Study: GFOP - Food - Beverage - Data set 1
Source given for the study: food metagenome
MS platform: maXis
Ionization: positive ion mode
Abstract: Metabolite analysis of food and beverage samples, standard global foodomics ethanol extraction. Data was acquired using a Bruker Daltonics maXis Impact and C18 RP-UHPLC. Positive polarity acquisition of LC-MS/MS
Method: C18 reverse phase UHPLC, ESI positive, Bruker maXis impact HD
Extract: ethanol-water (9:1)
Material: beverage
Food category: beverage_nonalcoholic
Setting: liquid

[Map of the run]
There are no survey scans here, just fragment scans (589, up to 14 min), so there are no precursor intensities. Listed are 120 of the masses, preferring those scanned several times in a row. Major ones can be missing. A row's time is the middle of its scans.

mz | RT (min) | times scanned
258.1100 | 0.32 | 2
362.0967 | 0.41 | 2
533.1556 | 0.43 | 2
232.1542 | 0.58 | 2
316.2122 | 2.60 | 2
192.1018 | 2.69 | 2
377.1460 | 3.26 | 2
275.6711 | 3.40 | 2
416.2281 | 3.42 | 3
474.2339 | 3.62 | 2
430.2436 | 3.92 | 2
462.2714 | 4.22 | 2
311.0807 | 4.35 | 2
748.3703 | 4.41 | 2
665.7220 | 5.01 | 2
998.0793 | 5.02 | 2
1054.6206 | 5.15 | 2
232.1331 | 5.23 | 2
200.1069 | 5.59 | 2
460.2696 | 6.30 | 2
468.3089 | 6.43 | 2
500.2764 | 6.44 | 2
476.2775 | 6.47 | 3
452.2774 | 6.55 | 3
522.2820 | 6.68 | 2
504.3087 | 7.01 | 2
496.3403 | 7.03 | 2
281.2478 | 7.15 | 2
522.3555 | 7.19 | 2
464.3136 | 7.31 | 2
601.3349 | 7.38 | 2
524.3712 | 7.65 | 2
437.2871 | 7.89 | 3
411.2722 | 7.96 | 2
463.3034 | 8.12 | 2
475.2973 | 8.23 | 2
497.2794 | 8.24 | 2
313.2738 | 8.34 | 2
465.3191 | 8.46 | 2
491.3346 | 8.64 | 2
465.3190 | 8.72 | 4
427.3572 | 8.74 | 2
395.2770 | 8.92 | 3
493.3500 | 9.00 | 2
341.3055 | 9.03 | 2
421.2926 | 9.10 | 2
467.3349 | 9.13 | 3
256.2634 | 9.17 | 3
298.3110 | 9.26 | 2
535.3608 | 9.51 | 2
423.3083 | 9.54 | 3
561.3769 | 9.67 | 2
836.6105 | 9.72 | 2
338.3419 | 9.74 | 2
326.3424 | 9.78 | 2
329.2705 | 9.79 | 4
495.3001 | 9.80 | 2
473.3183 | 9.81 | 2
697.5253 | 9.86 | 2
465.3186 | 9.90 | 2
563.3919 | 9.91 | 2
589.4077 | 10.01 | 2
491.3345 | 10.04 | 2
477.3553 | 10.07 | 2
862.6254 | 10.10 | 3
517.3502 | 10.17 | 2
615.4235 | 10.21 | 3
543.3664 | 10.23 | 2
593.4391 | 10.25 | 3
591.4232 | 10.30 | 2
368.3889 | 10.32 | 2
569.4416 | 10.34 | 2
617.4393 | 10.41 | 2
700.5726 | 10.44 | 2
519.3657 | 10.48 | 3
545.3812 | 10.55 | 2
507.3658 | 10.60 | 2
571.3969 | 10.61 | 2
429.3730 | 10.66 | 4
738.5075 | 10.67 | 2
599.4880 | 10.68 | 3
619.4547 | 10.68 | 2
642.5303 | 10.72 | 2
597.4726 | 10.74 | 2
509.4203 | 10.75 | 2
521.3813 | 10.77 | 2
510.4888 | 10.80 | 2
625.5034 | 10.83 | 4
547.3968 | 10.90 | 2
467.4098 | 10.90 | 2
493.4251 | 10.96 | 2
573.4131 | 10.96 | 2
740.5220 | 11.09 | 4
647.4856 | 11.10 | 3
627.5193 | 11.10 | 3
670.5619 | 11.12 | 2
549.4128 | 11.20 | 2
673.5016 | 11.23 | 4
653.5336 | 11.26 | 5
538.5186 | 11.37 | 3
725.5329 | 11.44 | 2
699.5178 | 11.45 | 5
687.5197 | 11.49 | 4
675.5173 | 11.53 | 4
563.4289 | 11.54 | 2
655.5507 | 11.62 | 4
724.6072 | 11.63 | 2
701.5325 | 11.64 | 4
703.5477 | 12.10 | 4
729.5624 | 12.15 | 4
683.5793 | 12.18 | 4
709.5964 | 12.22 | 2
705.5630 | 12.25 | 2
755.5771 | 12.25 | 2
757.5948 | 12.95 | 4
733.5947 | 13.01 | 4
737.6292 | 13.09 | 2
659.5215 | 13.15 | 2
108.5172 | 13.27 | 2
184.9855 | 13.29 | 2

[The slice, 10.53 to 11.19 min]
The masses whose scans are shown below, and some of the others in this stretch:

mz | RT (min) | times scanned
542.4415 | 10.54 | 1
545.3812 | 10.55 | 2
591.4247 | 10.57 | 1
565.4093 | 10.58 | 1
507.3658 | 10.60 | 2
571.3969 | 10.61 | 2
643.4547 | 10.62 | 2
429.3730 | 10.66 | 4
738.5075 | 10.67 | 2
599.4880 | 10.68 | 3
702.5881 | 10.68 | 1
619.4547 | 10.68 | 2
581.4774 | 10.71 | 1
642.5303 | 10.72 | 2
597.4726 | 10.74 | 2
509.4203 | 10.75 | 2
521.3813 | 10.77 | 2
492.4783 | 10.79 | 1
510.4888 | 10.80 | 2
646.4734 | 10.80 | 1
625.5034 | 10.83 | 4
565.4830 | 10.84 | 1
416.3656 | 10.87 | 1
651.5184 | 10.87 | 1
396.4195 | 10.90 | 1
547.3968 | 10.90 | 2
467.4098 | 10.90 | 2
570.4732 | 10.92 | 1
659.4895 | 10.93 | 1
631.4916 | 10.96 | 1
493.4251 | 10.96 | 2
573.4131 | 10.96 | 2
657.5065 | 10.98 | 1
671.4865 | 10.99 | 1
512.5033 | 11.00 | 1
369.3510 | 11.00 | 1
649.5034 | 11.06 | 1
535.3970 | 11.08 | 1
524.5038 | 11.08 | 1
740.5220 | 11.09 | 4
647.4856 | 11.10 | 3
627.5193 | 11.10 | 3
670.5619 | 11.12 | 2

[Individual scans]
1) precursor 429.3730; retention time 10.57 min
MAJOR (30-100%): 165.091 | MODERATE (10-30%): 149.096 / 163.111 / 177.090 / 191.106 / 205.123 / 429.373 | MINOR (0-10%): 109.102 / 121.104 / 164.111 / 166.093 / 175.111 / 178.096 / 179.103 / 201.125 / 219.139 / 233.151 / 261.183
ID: The ion is C29H49O2+. Estimated probability 0.94. Class: Prenol lipids. A better scan would help confirm this.
Peaks:
429.373 C29H49O2+ (precursor)
191.106 C12H15O2+
177.090 C11H13O2+
175.111 C12H15O+
165.091 C10H13O2+
163.111 C11H15O+
149.096 C10H13O+
109.102 C8H13+

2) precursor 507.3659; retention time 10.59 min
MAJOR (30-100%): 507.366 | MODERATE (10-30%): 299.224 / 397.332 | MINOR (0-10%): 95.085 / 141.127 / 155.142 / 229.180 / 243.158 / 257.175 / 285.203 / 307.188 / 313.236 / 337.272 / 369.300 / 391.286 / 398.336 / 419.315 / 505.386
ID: Low-mass fragments fit 141.127 C9H17O+, 95.085 C7H11+.

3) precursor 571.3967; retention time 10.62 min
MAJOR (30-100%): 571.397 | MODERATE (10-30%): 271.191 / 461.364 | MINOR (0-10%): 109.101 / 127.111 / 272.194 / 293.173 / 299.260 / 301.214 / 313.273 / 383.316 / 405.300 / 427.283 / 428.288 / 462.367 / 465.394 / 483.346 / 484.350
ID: The ion is C33H56NaO6+.

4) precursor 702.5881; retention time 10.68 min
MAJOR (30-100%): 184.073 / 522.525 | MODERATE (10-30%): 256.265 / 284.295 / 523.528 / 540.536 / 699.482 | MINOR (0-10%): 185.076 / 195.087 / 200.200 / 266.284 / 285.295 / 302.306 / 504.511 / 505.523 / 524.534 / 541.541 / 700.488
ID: Losses from the precursor: C6H10O5 to 540.536, C6H12O6 to 522.525.

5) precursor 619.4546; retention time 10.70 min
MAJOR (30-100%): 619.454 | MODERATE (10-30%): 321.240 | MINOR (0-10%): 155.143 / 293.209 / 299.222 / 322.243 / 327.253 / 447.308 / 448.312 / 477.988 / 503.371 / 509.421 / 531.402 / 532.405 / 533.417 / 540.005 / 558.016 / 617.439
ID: C35H64NaO7+; most likely C35H64O7 as [M+Na]+. No structure assigned. Estimated probability 0.84.
Peaks:
619.454 C35H64NaO7+ (precursor)
533.417 C31H58NaO5+ (loss of C4H6O2)
509.421 C31H57O5+
503.371 C29H52NaO5+
447.308 C25H44NaO5+
327.253 C19H35O4+
321.240 C18H34NaO3+
299.222 C17H31O4+
293.209 C16H30NaO3+
155.143 C10H19O+

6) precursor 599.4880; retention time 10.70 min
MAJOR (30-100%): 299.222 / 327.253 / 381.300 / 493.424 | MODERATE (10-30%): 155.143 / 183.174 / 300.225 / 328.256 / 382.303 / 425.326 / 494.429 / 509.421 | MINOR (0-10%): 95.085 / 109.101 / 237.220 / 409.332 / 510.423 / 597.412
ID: Ion formula probably C35H67O7+. Estimated probability 0.54.
Peaks:
509.421 C31H57O5+ (loss of C4H10O2)
493.424 C31H57O4+
425.326 C25H45O5+
381.300 C23H41O4+
327.253 C19H35O4+
299.222 C17H31O4+
237.220 C16H29O+
183.174 C12H23O+
155.143 C10H19O+
109.101 C8H13+
95.085 C7H11+

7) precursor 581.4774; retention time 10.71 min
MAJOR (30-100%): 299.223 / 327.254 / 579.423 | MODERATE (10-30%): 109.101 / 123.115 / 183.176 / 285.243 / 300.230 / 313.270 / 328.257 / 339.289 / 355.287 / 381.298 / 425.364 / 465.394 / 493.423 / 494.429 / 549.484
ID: Ion formula probably C35H65O6+.

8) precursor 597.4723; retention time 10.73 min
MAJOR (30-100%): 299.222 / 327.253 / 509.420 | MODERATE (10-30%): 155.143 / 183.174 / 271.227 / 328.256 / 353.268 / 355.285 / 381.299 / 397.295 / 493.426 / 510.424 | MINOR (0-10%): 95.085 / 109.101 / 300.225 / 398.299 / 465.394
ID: Comes out with scan 5, and the two masses fit one molecule, C35H64O7, as [M+Na]+ there and [M+H]+ here. So this ion is probably C35H65O7+.
Peaks:
509.420 C31H57O5+ (loss of C4H8O2)
493.426 C31H57O4+
465.394 C29H53O4+
397.295 C23H41O5+
381.299 C23H41O4+
353.268 C21H37O4+
327.253 C19H35O4+
299.222 C17H31O4+
271.227 C16H31O3+
183.174 C12H23O+
155.143 C10H19O+
109.101 C8H13+
95.085 C7H11+

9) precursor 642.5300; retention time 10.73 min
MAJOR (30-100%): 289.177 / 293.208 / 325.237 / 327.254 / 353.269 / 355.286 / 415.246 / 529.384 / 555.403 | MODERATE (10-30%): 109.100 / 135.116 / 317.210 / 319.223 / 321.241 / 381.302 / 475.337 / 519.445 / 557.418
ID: Low-mass fragments fit 135.116 C10H15+, 109.100 C8H13+.

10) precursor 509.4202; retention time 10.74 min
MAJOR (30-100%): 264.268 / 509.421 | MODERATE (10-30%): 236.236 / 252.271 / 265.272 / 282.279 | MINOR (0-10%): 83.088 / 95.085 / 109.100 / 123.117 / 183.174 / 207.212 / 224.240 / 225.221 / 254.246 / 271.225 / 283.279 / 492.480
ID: Low-mass fragments fit 123.117 C9H15+, 95.085 C7H11+.

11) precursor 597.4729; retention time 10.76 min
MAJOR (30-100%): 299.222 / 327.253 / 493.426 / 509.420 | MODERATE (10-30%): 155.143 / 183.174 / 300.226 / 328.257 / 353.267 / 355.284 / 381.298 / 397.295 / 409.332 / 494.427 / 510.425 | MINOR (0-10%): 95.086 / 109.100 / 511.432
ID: Appears at about the same time as scan 5, and the two masses fit one molecule, C35H64O7, as [M+Na]+ there and [M+H]+ here. So this ion is probably C35H65O7+.
Peaks:
509.420 C31H57O5+ (loss of C4H8O2)
493.426 C31H57O4+
397.295 C23H41O5+
381.298 C23H41O4+
355.284 C21H39O4+
353.267 C21H37O4+
327.253 C19H35O4+
299.222 C17H31O4+
183.174 C12H23O+
155.143 C10H19O+
109.100 C8H13+
95.086 C7H11+

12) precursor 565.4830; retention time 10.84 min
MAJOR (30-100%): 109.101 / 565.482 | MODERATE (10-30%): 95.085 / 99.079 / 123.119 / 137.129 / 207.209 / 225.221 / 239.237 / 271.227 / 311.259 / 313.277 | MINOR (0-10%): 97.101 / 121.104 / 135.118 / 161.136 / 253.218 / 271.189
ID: The ion is C35H65O5+.

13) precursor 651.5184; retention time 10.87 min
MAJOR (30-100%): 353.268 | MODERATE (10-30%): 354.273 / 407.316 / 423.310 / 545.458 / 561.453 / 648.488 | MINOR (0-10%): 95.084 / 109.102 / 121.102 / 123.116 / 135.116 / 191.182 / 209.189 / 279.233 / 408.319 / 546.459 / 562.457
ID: Ion formula probably C39H71O7+. Estimated probability 0.54.
Peaks:
423.310 C25H43O5+
407.316 C25H43O4+
353.268 C21H37O4+
209.189 C14H25O+
135.116 C10H15+
123.116 C9H15+
121.102 C9H13+
109.102 C8H13+
95.084 C7H11+

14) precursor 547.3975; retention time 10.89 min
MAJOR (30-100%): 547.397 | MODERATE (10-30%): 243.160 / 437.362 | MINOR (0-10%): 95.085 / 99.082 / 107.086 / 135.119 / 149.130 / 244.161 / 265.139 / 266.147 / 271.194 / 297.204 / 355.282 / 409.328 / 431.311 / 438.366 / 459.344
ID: The ion is C31H56NaO6+. Estimated probability 0.99. Class: Glycerolipids.
Peaks:
547.397 C31H56NaO6+ (precursor)
459.344 C27H48NaO4+ (loss of C4H8O2)
437.362 C27H49O4+
431.311 C25H44NaO4+
409.328 C23H46NaO4+
355.282 C19H40NaO4+
297.204 C15H30NaO4+
107.086 C8H11+
95.085 C7H11+

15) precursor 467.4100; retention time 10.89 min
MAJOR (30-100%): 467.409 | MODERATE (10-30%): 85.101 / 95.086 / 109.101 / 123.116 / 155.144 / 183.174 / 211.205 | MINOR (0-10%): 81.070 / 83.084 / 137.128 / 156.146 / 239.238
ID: Ion formula probably C29H55O4+.
Peaks:
467.409 C29H55O4+ (precursor)
211.205 C14H27O+
183.174 C12H23O+
123.116 C9H15+
109.101 C8H13+
95.086 C7H11+
85.101 C6H13+
81.070 C6H9+

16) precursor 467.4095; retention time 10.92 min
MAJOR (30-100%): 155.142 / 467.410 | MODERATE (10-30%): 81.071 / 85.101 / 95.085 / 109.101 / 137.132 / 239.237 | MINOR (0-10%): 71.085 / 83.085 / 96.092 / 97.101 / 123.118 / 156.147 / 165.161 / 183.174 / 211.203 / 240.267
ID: Ion formula probably C29H55O4+. Estimated probability 0.66. Class: Glycerolipids.
Peaks:
467.410 C29H55O4+ (precursor)
239.237 C16H31O+
183.174 C12H23O+
155.142 C10H19O+
137.132 C10H17+
109.101 C8H13+
97.101 C7H13+
95.085 C7H11+
85.101 C6H13+
83.085 C6H11+
81.071 C6H9+
71.085 C5H11+

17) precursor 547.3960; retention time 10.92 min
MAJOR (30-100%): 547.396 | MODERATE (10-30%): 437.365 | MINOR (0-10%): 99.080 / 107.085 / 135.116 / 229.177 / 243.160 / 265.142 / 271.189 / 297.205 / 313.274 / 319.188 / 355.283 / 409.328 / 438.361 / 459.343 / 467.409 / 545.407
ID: The ion is C31H56NaO6+.

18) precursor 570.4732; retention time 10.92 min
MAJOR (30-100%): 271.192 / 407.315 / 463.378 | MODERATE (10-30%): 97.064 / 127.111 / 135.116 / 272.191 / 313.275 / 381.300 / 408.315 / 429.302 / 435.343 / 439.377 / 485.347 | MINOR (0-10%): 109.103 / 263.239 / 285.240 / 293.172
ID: Ion formula probably C33H64NO6+.

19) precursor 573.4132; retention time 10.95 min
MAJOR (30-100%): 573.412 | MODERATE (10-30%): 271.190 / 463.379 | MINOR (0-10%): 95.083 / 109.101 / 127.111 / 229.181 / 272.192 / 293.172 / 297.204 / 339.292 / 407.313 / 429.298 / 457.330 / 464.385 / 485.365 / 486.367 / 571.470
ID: The ion is C33H58NaO6+.

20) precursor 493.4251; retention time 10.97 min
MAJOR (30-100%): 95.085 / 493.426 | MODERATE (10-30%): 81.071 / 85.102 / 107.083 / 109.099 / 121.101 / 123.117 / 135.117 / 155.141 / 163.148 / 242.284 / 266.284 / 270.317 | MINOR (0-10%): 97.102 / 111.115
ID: Ion formula probably C31H57O4+.

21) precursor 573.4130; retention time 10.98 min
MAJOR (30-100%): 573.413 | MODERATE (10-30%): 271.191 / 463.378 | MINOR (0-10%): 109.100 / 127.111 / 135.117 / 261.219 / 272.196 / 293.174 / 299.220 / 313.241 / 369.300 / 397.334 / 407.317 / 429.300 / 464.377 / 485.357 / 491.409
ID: Ion formula probably C33H58NaO6+.
Peaks:
573.413 C33H58NaO6+ (precursor)
491.409 C31H55O4+ (loss of C2H3NaO2)
463.378 C29H51O4+
369.300 C22H41O4+
293.174 C17H25O4+
271.191 C15H27O4+
261.219 C16H30NaO+
135.117 C10H15+
127.111 C8H15O+
109.100 C8H13+

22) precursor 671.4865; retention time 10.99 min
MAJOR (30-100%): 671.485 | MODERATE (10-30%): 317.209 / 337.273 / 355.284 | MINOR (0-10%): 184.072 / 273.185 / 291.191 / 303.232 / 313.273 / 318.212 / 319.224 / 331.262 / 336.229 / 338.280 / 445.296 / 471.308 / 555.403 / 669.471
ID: Not annotated.

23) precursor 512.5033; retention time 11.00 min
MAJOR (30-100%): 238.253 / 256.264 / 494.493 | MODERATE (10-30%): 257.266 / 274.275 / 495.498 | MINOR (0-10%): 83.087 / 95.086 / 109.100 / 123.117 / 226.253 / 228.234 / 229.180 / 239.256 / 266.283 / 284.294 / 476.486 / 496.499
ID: C32H66NO3+; most likely C32H65NO3 as [M+H]+. No structure assigned. Estimated probability 1.00. Class: Sphingolipids.
Peaks:
494.493 C32H64NO2+ (loss of H2O)
284.294 C18H38NO+
256.264 C16H34NO+
238.253 C16H32N+
226.253 C15H32N+
95.086 C7H11+

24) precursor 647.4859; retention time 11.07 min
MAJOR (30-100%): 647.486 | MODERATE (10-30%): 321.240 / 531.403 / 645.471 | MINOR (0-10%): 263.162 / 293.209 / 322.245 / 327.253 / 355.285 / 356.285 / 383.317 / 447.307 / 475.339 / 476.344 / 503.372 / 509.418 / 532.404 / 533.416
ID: Ion formula probably C37H68NaO7+. A better scan would help confirm this. Estimated probability 0.75.
Peaks:
647.486 C37H68NaO7+ (precursor)
533.416 C31H58NaO5+
531.403 C31H56NaO5+
475.339 C27H48NaO5+
447.307 C25H44NaO5+
355.285 C21H39O4+
327.253 C19H35O4+
321.240 C18H34NaO3+
293.209 C16H30NaO3+
263.162 C14H24NaO3+

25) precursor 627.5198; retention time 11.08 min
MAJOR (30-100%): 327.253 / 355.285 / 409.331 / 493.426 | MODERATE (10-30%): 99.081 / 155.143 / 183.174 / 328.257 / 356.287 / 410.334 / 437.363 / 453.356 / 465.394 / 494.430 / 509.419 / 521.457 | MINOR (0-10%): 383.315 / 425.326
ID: Tentative formulas, best first: C37H71O7+, score 0.85. The first would be C37H70O7 as [M+H]+. If C37H71O7+: fragment formulas: 521.457 C33H61O4+, 509.419 C31H57O5+, 493.426 C31H57O4+, 465.394 C29H53O4+, 453.356 C27H49O5+, 437.363 C27H49O4+, 425.326 C25H45O5+, 409.331 C25H45O4+, 383.315 C23H43O4+, 355.285 C21H39O4+, 327.253 C19H35O4+, 183.174 C12H23O+, 155.143 C10H19O+, 99.081 C6H11O+.

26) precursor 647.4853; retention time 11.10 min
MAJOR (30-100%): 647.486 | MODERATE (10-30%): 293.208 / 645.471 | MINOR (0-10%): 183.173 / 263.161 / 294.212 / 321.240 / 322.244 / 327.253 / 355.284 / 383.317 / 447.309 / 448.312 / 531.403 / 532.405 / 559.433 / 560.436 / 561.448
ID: Ion formula probably C37H68NaO7+. A better scan would help confirm this.

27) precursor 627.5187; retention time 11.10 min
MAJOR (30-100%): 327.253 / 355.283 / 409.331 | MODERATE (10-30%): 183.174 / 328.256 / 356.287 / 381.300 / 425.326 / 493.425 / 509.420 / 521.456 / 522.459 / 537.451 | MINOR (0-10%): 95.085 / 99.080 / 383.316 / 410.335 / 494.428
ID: Tentative formulas, best first: C37H71O7+, score 0.74. The first would be C37H70O7 as [M+H]+. If C37H71O7+: fragment formulas: 537.451 C33H61O5+, 521.456 C33H61O4+, 509.420 C31H57O5+, 493.425 C31H57O4+, 425.326 C25H45O5+, 409.331 C25H45O4+, 383.316 C23H43O4+, 381.300 C23H41O4+, 355.283 C21H39O4+, 327.253 C19H35O4+, 183.174 C12H23O+, 99.080 C6H11O+, 95.085 C7H11+.

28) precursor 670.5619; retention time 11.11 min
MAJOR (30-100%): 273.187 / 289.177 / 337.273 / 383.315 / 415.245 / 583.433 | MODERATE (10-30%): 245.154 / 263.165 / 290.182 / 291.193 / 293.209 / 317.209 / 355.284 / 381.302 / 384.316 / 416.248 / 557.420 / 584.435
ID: Ion formula probably C39H76NO7+. Much of the strong signal is not assigned to this ion.

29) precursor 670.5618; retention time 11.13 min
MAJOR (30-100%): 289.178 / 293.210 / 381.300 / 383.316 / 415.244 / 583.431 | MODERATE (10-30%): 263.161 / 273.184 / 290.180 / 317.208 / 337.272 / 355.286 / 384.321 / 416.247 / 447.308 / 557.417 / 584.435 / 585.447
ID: Ion formula probably C39H76NO7+.

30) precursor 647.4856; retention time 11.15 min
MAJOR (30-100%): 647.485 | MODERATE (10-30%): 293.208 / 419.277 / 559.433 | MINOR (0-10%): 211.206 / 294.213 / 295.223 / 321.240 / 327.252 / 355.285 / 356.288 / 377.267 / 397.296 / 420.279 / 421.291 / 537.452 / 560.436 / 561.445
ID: Ion formula probably C37H68NaO7+.
Peaks:
647.485 C37H68NaO7+ (precursor)
537.452 C33H61O5+
421.291 C23H42NaO5+
419.277 C23H40NaO5+
355.285 C21H39O4+
327.252 C19H35O4+
321.240 C18H34NaO3+
293.208 C16H30NaO3+
211.206 C14H27O+

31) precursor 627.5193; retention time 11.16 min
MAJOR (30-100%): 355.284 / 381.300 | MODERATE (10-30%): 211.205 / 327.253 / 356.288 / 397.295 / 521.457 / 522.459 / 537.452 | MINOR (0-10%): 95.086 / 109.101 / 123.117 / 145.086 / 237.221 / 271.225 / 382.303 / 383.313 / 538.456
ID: Low-mass fragments fit 109.101 C8H13+, 95.086 C7H11+.

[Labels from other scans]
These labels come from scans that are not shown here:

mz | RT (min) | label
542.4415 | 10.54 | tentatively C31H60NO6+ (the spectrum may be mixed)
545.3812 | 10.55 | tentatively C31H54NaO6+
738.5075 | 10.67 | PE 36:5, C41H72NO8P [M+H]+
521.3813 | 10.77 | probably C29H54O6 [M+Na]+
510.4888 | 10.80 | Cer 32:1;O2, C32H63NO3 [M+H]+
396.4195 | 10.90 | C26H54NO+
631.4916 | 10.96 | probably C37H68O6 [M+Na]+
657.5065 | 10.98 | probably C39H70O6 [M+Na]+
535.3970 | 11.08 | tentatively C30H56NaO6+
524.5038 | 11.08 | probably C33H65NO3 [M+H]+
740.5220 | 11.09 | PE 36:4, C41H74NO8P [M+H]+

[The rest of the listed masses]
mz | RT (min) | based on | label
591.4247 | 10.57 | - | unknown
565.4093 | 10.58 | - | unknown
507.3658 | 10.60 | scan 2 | unknown
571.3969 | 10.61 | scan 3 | probably C33H56NaO6+
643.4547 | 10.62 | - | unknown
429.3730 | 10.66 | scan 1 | probably C29H49O2+
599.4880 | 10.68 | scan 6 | tentatively C35H67O7+
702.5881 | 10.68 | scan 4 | unknown
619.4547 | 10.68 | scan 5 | probably C35H64O7 [M+Na]+
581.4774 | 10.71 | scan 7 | tentatively C35H65O6+
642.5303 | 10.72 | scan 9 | unknown
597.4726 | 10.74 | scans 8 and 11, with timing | probably [M+H]+ of the molecule that gives 619.4547 (C35H64O7)
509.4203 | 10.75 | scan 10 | unknown
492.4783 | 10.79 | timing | probably [M+H-H2O]+ of the molecule that gives 510.4888 (Cer 32:1;O2)
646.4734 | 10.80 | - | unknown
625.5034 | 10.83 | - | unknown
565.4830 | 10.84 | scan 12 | probably C35H65O5+
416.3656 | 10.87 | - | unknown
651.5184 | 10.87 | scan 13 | tentatively C39H71O7+
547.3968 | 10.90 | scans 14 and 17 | C31H56NaO6+
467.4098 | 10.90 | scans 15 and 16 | tentatively C29H55O4+
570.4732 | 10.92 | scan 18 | tentatively C33H64NO6+
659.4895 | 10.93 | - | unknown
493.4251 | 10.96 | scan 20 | tentatively C31H57O4+
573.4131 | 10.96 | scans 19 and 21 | probably C33H58NaO6+
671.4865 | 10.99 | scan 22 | unknown
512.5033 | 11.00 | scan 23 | probably C32H65NO3 [M+H]+
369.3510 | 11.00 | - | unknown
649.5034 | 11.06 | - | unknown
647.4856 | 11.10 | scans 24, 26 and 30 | tentatively C37H68NaO7+
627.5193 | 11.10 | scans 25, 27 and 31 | unknown
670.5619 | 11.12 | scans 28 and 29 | tentatively C39H76NO7+ (the spectrum may be mixed)

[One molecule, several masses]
- At 10.68 min, 2 masses probably come from one molecule, C35H64O7: 619.4547 [M+Na]+ and 597.4726 [M+H]+.
- At 10.80 min, 2 masses probably come from one molecule, Cer 32:1;O2 (C32H63NO3): 510.4888 [M+H]+ and 492.4783 [M+H-H2O]+.